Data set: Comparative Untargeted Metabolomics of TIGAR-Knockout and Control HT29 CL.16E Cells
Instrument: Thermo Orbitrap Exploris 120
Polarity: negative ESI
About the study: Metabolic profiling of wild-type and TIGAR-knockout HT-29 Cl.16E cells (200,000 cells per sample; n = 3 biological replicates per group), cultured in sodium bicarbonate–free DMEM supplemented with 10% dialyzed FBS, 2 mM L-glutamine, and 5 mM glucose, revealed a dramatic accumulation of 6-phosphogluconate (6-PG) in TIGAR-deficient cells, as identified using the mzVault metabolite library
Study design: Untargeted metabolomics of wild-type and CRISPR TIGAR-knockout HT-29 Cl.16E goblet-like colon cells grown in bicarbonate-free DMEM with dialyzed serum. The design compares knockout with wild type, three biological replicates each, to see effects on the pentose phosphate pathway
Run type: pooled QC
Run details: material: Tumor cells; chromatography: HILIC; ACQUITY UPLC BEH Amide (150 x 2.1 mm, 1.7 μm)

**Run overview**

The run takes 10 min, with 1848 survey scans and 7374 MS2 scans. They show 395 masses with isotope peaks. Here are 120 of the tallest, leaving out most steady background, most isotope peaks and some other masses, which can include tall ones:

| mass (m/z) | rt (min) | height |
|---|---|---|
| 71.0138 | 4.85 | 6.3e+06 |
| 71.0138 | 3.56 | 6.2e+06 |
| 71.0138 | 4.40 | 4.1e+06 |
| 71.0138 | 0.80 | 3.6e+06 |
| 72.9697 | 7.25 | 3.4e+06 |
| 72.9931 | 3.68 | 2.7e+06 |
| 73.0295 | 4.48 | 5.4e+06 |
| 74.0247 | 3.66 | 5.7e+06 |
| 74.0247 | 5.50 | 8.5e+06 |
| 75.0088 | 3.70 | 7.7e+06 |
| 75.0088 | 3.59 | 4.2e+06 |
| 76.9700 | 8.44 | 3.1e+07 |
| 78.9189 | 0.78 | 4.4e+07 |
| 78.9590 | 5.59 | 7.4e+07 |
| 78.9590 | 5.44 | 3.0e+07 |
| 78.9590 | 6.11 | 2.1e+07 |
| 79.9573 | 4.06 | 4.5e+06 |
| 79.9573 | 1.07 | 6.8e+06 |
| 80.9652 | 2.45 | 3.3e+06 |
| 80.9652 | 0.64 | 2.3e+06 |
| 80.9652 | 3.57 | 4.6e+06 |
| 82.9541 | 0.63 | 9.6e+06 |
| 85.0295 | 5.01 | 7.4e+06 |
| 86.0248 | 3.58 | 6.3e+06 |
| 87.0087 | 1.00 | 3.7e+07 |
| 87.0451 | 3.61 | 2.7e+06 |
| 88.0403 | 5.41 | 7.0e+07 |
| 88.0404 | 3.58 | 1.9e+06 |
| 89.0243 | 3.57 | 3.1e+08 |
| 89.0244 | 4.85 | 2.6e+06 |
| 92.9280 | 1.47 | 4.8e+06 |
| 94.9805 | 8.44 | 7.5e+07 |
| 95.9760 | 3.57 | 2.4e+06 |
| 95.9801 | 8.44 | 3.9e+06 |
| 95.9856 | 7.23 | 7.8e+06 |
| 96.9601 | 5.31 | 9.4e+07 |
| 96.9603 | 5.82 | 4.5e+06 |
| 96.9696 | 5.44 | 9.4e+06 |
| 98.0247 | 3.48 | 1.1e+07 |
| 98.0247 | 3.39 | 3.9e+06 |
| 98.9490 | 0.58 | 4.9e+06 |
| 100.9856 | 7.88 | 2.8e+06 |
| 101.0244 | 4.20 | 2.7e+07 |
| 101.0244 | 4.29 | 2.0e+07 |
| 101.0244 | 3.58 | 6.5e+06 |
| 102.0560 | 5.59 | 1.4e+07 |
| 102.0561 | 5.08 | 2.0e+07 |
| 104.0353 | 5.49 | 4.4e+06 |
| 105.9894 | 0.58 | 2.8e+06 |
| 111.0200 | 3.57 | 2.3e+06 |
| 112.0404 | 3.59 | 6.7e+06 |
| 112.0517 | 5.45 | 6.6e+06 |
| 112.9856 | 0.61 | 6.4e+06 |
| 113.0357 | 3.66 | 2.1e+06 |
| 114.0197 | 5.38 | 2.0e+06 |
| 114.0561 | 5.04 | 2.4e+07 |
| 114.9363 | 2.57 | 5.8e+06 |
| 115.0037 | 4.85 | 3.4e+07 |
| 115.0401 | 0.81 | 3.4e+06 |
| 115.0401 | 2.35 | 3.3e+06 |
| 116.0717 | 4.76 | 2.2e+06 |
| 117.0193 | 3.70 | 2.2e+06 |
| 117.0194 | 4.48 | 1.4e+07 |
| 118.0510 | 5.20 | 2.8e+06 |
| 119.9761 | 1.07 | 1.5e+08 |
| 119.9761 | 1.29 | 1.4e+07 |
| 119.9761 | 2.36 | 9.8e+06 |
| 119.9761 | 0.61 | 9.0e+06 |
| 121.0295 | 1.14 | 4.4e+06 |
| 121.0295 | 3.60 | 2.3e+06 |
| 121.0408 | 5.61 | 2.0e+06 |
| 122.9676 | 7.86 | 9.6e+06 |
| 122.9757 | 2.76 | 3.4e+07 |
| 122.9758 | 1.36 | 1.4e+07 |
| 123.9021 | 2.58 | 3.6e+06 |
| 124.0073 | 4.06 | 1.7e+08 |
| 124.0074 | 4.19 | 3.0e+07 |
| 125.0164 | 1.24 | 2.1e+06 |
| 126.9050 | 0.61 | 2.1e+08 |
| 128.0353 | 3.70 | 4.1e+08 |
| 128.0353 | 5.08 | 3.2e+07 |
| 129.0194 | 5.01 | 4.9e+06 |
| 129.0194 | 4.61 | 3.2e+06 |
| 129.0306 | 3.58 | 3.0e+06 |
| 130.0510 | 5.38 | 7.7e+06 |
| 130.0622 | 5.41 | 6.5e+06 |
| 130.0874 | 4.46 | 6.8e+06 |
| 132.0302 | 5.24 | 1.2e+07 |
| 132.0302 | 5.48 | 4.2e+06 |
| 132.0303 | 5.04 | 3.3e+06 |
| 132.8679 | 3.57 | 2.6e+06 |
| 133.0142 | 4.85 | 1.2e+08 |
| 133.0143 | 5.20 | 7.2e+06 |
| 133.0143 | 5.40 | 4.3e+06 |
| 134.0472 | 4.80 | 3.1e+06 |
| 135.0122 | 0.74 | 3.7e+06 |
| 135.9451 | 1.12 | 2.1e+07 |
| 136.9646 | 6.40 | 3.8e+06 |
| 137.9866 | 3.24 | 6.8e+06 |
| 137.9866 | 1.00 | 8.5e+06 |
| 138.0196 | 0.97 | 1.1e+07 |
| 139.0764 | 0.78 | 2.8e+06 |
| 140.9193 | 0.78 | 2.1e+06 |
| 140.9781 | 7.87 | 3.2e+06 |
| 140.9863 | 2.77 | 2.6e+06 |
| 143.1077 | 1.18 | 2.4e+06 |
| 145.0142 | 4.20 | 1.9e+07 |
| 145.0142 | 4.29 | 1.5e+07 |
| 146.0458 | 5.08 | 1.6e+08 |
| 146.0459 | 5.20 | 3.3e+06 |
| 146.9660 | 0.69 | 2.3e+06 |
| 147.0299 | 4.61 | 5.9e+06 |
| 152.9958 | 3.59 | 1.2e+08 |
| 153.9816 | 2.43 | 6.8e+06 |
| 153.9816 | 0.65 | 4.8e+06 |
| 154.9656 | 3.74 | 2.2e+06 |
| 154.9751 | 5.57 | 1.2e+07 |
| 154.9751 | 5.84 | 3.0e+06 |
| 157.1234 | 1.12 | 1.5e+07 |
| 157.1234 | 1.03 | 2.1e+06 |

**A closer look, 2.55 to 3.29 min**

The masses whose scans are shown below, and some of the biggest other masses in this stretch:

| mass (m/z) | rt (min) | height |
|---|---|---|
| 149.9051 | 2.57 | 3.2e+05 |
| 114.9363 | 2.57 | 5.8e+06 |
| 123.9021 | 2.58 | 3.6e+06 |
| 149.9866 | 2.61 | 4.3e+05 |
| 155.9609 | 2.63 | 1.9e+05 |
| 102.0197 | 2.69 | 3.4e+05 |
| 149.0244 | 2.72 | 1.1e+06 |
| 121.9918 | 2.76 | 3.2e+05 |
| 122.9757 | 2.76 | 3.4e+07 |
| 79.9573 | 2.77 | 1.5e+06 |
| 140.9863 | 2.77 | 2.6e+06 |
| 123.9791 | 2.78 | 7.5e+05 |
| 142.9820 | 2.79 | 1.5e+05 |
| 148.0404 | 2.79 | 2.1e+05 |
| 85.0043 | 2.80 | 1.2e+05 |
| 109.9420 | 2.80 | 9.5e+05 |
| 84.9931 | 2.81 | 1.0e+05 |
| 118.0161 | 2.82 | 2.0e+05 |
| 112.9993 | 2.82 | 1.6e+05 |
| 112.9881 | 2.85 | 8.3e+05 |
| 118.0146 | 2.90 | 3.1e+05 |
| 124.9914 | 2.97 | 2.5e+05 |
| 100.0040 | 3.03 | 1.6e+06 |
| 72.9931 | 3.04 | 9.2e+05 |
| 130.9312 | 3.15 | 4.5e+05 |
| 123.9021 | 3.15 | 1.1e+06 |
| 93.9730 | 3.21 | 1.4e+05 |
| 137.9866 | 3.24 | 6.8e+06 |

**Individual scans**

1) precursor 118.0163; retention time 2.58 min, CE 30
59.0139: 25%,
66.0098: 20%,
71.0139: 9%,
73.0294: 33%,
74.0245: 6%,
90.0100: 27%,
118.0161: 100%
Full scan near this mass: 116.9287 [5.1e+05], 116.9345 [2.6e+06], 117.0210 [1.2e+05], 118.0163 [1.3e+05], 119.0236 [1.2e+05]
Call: Fragments with one fitting formula: 74.0245 C2H4NO2-, 71.0139 C3H3O2-, 59.0139 C2H3O2-. Often a marker: 74.0245 (glycinate); isomers are possible. The spectrum may be mixed.

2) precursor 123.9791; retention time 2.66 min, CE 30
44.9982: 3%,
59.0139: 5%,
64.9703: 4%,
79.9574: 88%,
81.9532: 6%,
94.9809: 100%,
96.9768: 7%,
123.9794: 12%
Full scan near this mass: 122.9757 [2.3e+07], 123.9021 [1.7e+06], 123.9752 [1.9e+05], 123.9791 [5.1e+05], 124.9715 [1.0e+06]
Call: C2H3O4S-; most likely C2H4O4S as [M-H]-. No structure assigned. The selected precursor is its M+1 isotope peak. The spectrum may be mixed.

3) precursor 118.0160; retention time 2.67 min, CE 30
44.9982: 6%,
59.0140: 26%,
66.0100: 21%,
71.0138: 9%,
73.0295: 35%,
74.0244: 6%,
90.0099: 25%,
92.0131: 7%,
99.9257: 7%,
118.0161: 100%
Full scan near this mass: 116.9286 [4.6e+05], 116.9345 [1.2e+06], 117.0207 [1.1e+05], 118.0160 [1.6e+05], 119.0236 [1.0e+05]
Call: Fragments with one fitting formula: 74.0244 C2H4NO2-, 71.0138 C3H3O2-, 59.0140 C2H3O2-. Often a marker: 74.0244 (glycinate); isomers are possible.

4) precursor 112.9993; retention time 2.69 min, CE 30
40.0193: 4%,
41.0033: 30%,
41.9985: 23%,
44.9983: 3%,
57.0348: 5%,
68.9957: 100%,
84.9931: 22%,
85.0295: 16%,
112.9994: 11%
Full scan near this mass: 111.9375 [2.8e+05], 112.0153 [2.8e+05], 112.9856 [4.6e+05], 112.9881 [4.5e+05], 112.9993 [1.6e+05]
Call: C3HN2O3-; most likely C3H2N2O3 as [M-H]-. No structure assigned. The spectrum may be mixed.

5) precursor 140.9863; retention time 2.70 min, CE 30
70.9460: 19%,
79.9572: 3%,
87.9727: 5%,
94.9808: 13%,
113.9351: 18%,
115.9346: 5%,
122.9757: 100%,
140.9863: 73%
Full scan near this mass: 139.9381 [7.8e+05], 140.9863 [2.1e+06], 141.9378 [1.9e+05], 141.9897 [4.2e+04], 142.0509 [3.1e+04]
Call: Ion formula probably C2H5O5S-.
Annotated peaks: 94.9808 = CH3O3S- (CH2O2 lost); 122.9757 = C2H3O4S- (H2O lost); 140.9863 = C2H5O5S- (precursor)

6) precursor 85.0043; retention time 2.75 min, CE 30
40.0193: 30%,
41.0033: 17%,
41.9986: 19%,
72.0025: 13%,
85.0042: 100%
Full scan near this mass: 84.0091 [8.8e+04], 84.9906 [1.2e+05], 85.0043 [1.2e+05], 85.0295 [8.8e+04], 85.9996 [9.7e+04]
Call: Ion formula C2HN2O2-; adduct and structure open. The spectrum may be mixed.

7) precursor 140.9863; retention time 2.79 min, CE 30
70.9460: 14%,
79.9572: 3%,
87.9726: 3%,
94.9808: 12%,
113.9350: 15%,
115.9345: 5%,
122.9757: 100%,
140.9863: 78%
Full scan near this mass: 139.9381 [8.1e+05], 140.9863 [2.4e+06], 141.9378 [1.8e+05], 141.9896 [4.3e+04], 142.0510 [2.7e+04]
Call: Ion formula probably C2H5O5S-. Class: Organic sulfonic acids and derivatives.
Annotated peaks: 94.9808 = CH3O3S- (CH2O2 lost); 122.9757 = C2H3O4S- (H2O lost); 140.9863 = C2H5O5S- (precursor)

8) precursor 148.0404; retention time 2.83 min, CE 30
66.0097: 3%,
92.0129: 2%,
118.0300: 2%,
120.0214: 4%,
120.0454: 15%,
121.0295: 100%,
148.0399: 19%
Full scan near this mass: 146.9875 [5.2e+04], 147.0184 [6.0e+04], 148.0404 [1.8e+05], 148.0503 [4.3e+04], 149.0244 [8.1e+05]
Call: C8H6NO2-; most likely C8H7NO2 as [M-H]-. No structure assigned.
Annotated peaks: 120.0454 = C7H6NO- (CO lost); 121.0295 = C7H5O2- (HCN lost); 148.0399 = C8H6NO2- (precursor)
Candidates for C8H7NO2 [M-H]-, with the chance of each: 0.12 2-hydroxyimino-1-phenylethanone, O=C(C=NO)c1ccccc1; 0.88 none of these

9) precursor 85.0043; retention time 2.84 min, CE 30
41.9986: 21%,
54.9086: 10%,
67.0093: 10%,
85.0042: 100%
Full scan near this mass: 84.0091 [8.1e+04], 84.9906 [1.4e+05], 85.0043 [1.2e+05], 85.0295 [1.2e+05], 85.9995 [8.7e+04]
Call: Ion formula C2HN2O2-; adduct and structure open.
Annotated peaks: 41.9986 = CNO- (HNCO lost); 85.0042 = C2HN2O2- (precursor)

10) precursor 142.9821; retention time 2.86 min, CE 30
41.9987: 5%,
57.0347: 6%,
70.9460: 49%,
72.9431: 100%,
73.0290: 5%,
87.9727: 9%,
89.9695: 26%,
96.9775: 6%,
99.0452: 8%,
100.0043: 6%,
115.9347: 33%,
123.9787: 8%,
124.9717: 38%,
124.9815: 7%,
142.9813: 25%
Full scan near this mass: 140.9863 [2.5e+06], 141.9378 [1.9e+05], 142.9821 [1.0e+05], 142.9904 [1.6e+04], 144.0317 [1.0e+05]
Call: Likely inorganic or metal-containing ion.

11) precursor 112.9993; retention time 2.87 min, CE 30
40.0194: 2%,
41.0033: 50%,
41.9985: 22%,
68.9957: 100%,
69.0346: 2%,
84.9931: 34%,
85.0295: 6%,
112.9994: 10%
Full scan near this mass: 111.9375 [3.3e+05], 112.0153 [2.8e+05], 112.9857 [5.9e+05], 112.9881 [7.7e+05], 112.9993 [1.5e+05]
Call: C3HN2O3-; most likely C3H2N2O3 as [M-H]-. No structure assigned. The spectrum may be mixed.

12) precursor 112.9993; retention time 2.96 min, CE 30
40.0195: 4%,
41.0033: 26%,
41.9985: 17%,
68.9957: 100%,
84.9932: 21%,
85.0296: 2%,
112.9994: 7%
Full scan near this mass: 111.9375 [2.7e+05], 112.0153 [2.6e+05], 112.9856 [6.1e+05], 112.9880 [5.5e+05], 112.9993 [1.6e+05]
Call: C3HN2O3-; most likely C3H2N2O3 as [M-H]-. No structure assigned. The spectrum may be mixed.

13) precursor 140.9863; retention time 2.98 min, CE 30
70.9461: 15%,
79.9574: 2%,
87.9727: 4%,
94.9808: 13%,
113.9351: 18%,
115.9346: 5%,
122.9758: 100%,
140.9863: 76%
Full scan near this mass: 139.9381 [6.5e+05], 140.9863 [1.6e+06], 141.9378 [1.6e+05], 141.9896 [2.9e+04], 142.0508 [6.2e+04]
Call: Ion formula probably C2H5O5S-.
Annotated peaks: 94.9808 = CH3O3S- (CH2O2 lost); 122.9758 = C2H3O4S- (H2O lost); 140.9863 = C2H5O5S- (precursor)

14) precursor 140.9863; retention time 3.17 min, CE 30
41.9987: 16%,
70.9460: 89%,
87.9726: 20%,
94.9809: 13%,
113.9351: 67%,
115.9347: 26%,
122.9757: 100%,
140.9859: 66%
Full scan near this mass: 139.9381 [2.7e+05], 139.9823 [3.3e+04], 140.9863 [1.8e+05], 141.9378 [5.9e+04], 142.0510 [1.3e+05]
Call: Ion formula probably C2H5O5S-.

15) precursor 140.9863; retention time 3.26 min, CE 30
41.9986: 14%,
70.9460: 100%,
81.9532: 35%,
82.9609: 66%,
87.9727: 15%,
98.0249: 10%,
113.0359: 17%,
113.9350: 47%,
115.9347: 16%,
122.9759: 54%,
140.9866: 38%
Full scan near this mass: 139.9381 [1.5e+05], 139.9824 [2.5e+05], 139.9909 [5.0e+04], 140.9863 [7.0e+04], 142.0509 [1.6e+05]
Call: Ion formula C2H5O5S-; adduct and structure open. Another ion of the same compound would help confirm this. Much of the strong signal is not assigned to this ion.

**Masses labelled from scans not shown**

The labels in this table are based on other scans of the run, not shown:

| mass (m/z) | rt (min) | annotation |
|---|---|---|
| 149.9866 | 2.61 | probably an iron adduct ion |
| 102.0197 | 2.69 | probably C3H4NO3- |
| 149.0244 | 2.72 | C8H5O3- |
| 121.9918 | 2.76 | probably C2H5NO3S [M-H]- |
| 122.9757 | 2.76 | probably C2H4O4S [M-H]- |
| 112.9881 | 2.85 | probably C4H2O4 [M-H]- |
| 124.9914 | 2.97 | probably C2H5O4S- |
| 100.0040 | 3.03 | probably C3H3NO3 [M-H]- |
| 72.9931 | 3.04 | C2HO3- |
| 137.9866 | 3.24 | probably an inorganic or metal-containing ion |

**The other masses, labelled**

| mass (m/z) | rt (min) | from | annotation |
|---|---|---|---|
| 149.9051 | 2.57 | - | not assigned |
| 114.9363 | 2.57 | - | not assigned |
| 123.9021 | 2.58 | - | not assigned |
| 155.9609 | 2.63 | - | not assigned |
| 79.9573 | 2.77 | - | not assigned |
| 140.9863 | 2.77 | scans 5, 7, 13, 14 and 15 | tentatively C2H5O5S- |
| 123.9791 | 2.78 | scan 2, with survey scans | probably an isotope peak of 122.9757 |
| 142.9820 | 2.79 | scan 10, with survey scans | probably an isotope peak of 140.9863 |
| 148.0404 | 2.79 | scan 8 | probably C8H7NO2 [M-H]- |
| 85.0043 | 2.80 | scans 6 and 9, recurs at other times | probably C2HN2O2- (the spectrum may be mixed) (perhaps background, or a peak's tail) |
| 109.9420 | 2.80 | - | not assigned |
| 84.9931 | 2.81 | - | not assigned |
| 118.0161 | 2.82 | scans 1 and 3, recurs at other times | not assigned (perhaps background, or a peak's tail) |
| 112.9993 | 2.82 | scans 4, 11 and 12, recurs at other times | probably C3H2N2O3 [M-H]- (the spectrum may be mixed) (perhaps background, or a peak's tail) |
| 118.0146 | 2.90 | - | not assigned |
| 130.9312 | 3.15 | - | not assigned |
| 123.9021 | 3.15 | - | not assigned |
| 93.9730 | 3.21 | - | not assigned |